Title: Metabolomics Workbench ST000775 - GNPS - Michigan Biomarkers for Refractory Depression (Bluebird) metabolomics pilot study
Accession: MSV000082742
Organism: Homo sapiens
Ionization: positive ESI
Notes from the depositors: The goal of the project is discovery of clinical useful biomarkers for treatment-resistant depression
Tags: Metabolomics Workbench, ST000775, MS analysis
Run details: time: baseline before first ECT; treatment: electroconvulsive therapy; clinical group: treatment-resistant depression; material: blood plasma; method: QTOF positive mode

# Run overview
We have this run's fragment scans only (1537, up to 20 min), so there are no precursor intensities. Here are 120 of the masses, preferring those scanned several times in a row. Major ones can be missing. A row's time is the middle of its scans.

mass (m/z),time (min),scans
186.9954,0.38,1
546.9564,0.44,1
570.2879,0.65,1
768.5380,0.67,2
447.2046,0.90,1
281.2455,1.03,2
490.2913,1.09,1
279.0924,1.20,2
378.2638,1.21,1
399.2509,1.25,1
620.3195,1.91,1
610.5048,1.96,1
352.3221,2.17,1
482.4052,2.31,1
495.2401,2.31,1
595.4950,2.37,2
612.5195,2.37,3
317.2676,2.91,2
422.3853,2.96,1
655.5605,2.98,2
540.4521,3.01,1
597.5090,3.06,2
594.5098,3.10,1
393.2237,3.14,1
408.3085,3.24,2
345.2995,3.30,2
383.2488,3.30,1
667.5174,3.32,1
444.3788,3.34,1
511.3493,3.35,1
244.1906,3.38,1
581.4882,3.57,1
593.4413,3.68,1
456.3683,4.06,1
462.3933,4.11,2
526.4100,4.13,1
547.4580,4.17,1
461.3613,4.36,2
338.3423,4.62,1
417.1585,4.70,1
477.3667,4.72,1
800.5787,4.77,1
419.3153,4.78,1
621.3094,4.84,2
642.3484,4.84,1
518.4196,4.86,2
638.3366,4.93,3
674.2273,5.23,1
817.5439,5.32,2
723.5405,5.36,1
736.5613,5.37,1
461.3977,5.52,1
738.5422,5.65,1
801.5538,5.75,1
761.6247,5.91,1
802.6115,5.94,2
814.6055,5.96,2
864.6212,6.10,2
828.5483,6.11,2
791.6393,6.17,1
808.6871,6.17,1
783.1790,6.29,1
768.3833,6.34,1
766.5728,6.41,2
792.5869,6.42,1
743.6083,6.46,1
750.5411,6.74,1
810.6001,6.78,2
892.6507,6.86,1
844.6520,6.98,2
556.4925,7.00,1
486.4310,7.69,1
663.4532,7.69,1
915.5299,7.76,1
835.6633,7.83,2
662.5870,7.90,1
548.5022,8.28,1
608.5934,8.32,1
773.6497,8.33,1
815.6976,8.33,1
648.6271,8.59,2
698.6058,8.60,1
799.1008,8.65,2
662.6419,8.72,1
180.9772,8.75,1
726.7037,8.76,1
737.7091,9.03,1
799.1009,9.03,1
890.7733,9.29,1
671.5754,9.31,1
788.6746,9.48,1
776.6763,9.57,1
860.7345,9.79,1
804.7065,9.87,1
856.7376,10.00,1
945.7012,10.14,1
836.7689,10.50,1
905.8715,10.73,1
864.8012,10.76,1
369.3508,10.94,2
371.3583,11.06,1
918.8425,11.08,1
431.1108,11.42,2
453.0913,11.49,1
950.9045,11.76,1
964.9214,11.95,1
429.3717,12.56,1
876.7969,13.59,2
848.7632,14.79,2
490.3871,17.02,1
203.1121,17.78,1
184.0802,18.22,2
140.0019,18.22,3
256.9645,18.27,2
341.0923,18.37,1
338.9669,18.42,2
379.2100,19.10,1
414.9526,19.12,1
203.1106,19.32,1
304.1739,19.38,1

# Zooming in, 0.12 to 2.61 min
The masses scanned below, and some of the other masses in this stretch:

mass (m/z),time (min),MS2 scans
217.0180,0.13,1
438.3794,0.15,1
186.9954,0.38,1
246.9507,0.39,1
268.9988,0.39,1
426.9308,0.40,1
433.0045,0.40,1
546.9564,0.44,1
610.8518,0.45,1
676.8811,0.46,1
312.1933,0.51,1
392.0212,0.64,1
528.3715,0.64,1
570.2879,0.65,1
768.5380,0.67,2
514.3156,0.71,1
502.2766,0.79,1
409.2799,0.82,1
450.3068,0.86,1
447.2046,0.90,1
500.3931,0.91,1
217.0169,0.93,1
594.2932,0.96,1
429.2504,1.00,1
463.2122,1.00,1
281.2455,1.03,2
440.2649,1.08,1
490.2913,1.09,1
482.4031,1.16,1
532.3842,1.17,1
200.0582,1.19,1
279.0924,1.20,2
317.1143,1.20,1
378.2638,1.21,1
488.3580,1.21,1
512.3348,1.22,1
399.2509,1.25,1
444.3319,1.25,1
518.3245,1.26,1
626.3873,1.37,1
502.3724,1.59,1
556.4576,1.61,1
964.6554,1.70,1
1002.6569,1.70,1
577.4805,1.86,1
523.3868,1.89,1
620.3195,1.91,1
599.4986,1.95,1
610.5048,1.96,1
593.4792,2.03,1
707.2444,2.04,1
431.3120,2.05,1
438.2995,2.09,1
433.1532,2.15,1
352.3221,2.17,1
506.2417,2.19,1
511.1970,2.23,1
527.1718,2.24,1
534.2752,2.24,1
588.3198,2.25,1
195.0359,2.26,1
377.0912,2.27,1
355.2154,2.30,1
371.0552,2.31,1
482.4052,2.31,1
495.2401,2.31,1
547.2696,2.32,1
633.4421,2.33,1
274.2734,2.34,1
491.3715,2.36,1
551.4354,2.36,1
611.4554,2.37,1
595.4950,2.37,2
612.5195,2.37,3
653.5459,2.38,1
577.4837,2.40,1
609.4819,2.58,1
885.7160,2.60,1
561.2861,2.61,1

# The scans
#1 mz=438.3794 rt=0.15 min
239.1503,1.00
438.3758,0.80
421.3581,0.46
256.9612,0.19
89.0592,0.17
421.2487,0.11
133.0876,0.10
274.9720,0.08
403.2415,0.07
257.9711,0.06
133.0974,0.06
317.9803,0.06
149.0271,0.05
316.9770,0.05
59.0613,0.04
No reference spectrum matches. Formula: undetermined. Fragments with one fitting formula: 133.0974 C5H13N2O2+, 89.0592 C4H9O2+. Commonly read as 89.0592 (polyethylene glycol unit), though other structures fit.

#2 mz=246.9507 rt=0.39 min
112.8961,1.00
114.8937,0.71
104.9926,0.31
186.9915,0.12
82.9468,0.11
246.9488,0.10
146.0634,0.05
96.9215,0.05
Reads as inorganic or metal-containing ion.

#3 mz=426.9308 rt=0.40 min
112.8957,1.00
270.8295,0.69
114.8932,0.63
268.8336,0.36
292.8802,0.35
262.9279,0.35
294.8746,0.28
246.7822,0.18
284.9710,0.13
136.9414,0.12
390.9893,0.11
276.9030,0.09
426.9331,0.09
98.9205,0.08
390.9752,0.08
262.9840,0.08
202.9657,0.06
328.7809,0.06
Reads as inorganic or metal-containing ion.

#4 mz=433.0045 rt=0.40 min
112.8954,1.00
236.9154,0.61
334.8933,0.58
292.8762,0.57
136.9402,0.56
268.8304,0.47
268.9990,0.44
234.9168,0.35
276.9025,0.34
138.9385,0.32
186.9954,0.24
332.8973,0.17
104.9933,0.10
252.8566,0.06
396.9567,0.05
Reads as inorganic or metal-containing ion.

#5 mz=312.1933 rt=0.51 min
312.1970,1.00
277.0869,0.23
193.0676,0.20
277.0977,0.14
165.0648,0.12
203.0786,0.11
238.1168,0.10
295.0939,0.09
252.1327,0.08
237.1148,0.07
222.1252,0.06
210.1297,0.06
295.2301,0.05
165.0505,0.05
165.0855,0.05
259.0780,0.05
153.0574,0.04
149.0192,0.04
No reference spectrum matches. Formula: undetermined.

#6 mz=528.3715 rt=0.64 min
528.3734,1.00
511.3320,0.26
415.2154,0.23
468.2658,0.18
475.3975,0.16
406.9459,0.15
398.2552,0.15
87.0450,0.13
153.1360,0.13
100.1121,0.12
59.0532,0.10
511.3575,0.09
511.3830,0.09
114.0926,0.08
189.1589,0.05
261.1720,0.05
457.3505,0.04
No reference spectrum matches. Formula: undetermined. Fragments with one fitting formula: 114.0926 C6H12NO+, 100.1121 C6H14N+, 87.0450 C4H7O2+.

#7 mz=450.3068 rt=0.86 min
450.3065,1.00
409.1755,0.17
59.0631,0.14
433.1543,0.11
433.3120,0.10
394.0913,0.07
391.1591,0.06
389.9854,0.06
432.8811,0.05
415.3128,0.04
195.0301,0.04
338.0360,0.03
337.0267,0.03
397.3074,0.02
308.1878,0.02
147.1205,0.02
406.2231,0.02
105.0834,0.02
Best ion formula, uncertain: C23H40N5O4+. This ion alone may not settle the call.

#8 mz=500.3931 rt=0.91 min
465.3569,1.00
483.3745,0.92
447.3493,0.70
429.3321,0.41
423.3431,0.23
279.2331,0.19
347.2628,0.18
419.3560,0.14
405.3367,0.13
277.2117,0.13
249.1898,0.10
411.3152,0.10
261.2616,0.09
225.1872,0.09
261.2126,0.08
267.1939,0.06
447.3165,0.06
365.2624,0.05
Best ion formula, uncertain: C28H54NO6+.
Peak formulas, by exact mass:
225.1872: C14H25O2+
279.2331: C18H31O2+
405.3367: C26H45O3+
419.3560: C27H47O3+
447.3493: C28H47O4+
465.3569: C28H49O5+

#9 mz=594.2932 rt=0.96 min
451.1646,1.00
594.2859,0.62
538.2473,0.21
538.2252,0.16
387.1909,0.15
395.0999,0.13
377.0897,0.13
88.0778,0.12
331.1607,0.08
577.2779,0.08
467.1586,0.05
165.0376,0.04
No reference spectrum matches. Formula candidates: C27H48NO11S+ 0.18.

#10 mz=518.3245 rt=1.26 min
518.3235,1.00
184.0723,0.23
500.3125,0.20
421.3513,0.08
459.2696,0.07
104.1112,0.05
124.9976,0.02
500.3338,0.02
Likely the lipid LPC 18:3 (C26H48NO7P, [M+H]+).
Peak formulas, by exact mass:
500.3125: C26H47NO6P+
518.3235: C26H49NO7P+ precursor

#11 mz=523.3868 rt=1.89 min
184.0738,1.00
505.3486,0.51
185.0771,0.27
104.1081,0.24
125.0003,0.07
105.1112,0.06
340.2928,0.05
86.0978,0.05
A weak lead: LPC O-18:2, C26H52NO6P, [M+NH4]+.
Peak formulas, by exact mass:
86.0978: C5H12N+
104.1081: C5H14NO+
125.0003: C2H6O4P+
184.0738: C5H15NO4P+

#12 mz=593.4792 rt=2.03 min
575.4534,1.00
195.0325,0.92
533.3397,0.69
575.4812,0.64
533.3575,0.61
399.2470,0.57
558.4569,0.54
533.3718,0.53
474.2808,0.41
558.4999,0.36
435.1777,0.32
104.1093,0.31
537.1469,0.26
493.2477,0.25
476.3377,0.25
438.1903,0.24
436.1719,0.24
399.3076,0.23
Best ion formula, uncertain: C36H65O6+. A better scan would help confirm this.

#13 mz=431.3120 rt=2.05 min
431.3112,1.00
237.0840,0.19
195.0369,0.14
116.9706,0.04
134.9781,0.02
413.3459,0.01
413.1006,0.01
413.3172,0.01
Best ion formula, uncertain: C25H44NaO4+. This ion alone may not settle the call.

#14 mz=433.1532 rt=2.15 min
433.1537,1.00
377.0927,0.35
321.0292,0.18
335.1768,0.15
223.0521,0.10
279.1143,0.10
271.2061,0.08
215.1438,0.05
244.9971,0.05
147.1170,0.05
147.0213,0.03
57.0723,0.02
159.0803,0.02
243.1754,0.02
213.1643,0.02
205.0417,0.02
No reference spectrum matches. Formula candidates: C24H27NaO4P+ 0.09. Precursor loses C4H8 to 377.0927, H3PO4 to 335.1768. Fragments with one fitting formula: 147.1170 C11H15+.

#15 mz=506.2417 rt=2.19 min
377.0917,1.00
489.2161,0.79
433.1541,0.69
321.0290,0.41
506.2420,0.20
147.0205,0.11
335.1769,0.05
C23H42NO7P2+; most likely C23H38O7P2 as [M+NH4]+. No structure assigned.
Candidates for C23H38O7P2 [M+NH4]+, with the chance of each:
CC(C)(C)c1cc(C(C)(C)C)c(OP2OCC3(CO2)COP(=O)(O)OC3)c(C(C)(C)C)c1 (in silico), p=0.18
not listed, p=0.82
Peak formulas, by exact mass:
147.0205: C5H8O3P+
321.0290: C11H15O7P2+
377.0917: C15H23O7P2+
433.1541: C19H31O7P2+
489.2161: C23H39O7P2+
506.2420: C23H42NO7P2+ precursor

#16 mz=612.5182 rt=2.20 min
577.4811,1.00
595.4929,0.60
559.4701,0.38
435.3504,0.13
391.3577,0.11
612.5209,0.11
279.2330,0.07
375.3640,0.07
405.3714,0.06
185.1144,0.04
C36H70NO6+; most likely C36H66O6 as [M+NH4]+. No structure assigned.
Peak formulas, by exact mass:
279.2330: C18H31O2+
375.3640: C26H47O+
391.3577: C26H47O2+
405.3714: C27H49O2+
559.4701: C36H63O4+
577.4811: C36H65O5+
595.4929: C36H67O6+
612.5209: C36H70NO6+ precursor

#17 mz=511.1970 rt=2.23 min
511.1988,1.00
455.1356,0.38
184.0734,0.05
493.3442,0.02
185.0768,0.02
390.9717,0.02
Appears at about the same time as scan 15, and the two masses fit one molecule, C23H38O7P2, as [M+NH4]+ there and [M+Na]+ here. So this ion is probably C23H38NaO7P2+.
Peak formulas, by exact mass:
455.1356: C19H30NaO7P2+
511.1988: C23H38NaO7P2+ precursor

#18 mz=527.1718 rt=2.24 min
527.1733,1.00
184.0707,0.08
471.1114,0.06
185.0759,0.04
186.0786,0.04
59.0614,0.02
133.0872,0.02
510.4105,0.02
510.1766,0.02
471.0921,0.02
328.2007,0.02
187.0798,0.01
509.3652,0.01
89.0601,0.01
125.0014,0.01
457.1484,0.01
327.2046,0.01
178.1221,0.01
Elutes with scan 15, and together they fit one molecule, C23H38O7P2, as [M+NH4]+ there and [M+K]+ here. From this scan alone: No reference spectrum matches. Formula: undetermined. Precursor loses C4H8 to 471.1114. Fragments with one fitting formula: 133.0872 C6H13O3+, 89.0601 C4H9O2+, 59.0614 C2H7N2+. Commonly read as 133.0872 (polyethylene glycol unit), though other structures fit.

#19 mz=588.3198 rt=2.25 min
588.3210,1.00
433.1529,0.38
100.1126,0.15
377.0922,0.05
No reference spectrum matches. Formula candidates: C29H50NO9S+ 0.79. If C29H50NO9S+: peaks explained: 433.1529 C19H29O9S+, 377.0922 C15H21O9S+, 100.1126 C6H14N+.

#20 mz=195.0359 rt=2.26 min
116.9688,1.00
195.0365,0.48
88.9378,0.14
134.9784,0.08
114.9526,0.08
Reads as inorganic or metal-containing ion.

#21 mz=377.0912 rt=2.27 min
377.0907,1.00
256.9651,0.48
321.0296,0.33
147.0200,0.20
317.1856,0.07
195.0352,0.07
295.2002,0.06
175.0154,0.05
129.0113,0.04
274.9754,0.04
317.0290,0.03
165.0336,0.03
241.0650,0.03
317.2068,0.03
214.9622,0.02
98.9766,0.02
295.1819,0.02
Likely iron adduct ion: FeC17H23NO5+.

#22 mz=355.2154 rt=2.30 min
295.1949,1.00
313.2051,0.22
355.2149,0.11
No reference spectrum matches. Formula: undetermined. Precursor loses C2H2O to 313.2051, C2H4O2 to 295.1949.

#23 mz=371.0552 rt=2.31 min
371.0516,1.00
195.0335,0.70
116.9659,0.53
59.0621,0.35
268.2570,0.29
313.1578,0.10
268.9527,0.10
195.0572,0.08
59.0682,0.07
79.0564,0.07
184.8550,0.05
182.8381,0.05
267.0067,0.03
Reads as metal adduct ion. A better scan would help confirm this.

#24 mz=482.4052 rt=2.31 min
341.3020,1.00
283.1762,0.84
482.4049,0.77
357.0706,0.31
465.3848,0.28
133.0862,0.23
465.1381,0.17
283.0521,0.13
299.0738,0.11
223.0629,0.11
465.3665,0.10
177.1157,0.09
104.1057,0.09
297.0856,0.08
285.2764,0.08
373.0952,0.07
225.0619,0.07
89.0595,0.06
The ion is C25H56NO7+. A better scan would help confirm this.

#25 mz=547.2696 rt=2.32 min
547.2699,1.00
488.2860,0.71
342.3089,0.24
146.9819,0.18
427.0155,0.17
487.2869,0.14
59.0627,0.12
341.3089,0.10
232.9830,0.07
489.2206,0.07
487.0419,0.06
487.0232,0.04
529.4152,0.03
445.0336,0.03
Best ion formula, uncertain: C25H45N2O7P2+. This ion alone may not settle the call.

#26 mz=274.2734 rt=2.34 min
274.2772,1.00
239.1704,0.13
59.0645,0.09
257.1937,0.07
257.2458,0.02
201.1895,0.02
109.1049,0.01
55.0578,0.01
The ion is C16H36NO2+.

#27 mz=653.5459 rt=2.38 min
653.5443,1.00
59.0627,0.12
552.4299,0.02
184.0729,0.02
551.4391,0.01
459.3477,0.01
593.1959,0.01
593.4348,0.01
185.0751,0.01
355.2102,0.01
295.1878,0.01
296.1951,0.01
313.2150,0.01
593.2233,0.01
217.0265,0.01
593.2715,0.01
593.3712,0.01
The ion is C38H73N2O6+. This ion alone may not settle the call.

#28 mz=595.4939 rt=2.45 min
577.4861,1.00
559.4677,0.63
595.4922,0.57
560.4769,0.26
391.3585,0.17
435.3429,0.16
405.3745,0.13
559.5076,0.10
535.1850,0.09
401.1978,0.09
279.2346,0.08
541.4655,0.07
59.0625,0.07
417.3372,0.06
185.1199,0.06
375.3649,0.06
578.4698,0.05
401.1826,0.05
This mass peaks at the same time as that of scan 16, and the two masses fit one molecule, C36H66O6, as [M+NH4]+ there and [M+H]+ here. That would make the ion C36H67O6+.
Candidates for C36H66O6 [M+H]+, with the chance of each:
CCCCCCC(O)CC=CCCCCCCC(C(=O)O)C(=CCC(O)CCCCCC)CCCCCCCC(=O)O, p=0.04
CCCCCCC(O)CC=CCCCCCCC(C(=O)O)C(=CCCCCCCCCO)CCCCCCCC(=O)O, p=0.03
not listed, p=0.93
Peak formulas, by exact mass:
279.2346: C18H31O2+
375.3649: C26H47O+
391.3585: C26H47O2+
405.3745: C27H49O2+
541.4655: C36H61O3+
577.4861: C36H65O5+
595.4922: C36H67O6+ precursor

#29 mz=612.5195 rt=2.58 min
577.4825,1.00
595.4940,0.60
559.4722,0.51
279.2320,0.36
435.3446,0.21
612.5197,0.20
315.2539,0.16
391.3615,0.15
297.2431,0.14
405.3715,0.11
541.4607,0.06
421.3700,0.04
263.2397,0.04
C36H70NO6+; most likely C36H66O6 as [M+NH4]+. No structure assigned.
Peak formulas, by exact mass:
263.2397: C18H31O+
279.2320: C18H31O2+
297.2431: C18H33O3+
315.2539: C18H35O4+
405.3715: C27H49O2+
421.3700: C27H49O3+
541.4607: C36H61O3+
559.4722: C36H63O4+
577.4825: C36H65O5+
595.4940: C36H67O6+
612.5197: C36H70NO6+ precursor

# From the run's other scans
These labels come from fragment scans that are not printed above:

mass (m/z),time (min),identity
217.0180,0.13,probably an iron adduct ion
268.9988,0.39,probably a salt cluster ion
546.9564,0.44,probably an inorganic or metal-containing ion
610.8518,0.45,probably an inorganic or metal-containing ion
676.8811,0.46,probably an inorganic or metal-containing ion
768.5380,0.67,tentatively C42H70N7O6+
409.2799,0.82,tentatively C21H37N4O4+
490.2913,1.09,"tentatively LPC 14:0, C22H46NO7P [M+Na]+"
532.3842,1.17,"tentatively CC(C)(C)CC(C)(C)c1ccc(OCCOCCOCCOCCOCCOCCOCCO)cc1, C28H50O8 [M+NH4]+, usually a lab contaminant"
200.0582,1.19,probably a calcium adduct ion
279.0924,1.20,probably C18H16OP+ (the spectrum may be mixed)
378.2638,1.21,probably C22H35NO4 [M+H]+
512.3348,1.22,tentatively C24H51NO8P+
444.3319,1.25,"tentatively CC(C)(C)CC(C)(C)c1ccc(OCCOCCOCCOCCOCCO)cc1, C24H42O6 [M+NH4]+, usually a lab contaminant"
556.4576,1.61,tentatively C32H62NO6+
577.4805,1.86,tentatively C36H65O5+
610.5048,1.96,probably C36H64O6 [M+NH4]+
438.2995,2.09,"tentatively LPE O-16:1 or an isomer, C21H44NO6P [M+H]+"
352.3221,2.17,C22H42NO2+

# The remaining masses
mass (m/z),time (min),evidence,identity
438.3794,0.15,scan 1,not assigned
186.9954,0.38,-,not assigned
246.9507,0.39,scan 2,probably an inorganic or metal-containing ion
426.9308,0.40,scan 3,probably an inorganic or metal-containing ion
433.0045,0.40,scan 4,probably an inorganic or metal-containing ion
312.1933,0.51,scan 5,not assigned
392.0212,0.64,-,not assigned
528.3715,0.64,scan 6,not assigned
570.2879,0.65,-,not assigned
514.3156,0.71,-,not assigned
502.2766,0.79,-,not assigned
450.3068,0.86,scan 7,tentatively C23H40N5O4+
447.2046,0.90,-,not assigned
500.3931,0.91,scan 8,tentatively C28H54NO6+
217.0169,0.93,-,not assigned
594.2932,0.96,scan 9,not assigned
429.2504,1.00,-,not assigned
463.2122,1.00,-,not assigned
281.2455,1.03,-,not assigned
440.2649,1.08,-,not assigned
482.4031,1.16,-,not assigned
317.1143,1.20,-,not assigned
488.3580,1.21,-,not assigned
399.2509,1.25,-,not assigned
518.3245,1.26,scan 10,"likely LPC 18:3, C26H48NO7P [M+H]+"
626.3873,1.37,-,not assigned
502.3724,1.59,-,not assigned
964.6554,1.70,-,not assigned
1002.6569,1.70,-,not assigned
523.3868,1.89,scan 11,"tentatively LPC O-18:2, C26H52NO6P [M+NH4]+"
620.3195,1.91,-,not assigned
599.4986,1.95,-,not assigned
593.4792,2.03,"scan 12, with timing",probably [M+H]+ of the molecule that gives 610.5048 (C36H64O6)
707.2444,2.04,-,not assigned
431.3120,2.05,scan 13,tentatively C25H44NaO4+
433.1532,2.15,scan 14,not assigned
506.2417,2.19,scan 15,probably C23H38O7P2 [M+NH4]+
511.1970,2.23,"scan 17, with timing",probably [M+Na]+ of the molecule that gives 506.2417 (C23H38O7P2)
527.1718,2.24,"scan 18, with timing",probably [M+K]+ of the molecule that gives 506.2417 (C23H38O7P2)
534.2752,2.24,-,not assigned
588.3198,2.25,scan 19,not assigned
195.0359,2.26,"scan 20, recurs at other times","probably an inorganic or metal-containing ion (perhaps background, or a peak's tail)"
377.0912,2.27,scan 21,probably an iron adduct ion
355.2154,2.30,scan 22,not assigned
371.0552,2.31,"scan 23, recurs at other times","probably a metal adduct ion (perhaps background, or a peak's tail)"
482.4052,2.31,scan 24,probably C25H56NO7+
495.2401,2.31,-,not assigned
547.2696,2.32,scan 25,tentatively C25H45N2O7P2+
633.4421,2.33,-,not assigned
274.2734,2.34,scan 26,probably C16H36NO2+
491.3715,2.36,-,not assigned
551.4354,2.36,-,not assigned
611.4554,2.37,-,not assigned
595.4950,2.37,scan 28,probably C36H66O6 [M+H]+
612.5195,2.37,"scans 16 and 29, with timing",probably [M+NH4]+ of the molecule that gives 595.4950 (C36H66O6)
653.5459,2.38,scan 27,probably C38H73N2O6+
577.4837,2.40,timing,probably [M+H-H2O]+ of the molecule that gives 595.4950 (C36H66O6)
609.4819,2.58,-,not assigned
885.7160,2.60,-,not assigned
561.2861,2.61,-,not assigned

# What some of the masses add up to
- At 1.96 min, 2 masses probably come from one molecule, C36H64O6: 610.5048 [M+NH4]+ and 593.4792 [M+H]+.
- At 2.19 min, 3 masses probably come from one molecule, C23H38O7P2: 506.2417 [M+NH4]+, 511.1970 [M+Na]+ and 527.1718 [M+K]+.
- At 2.37 min, 3 masses probably come from one molecule, C36H66O6: 595.4950 [M+H]+, 612.5195 [M+NH4]+ and 577.4837 [M+H-H2O]+.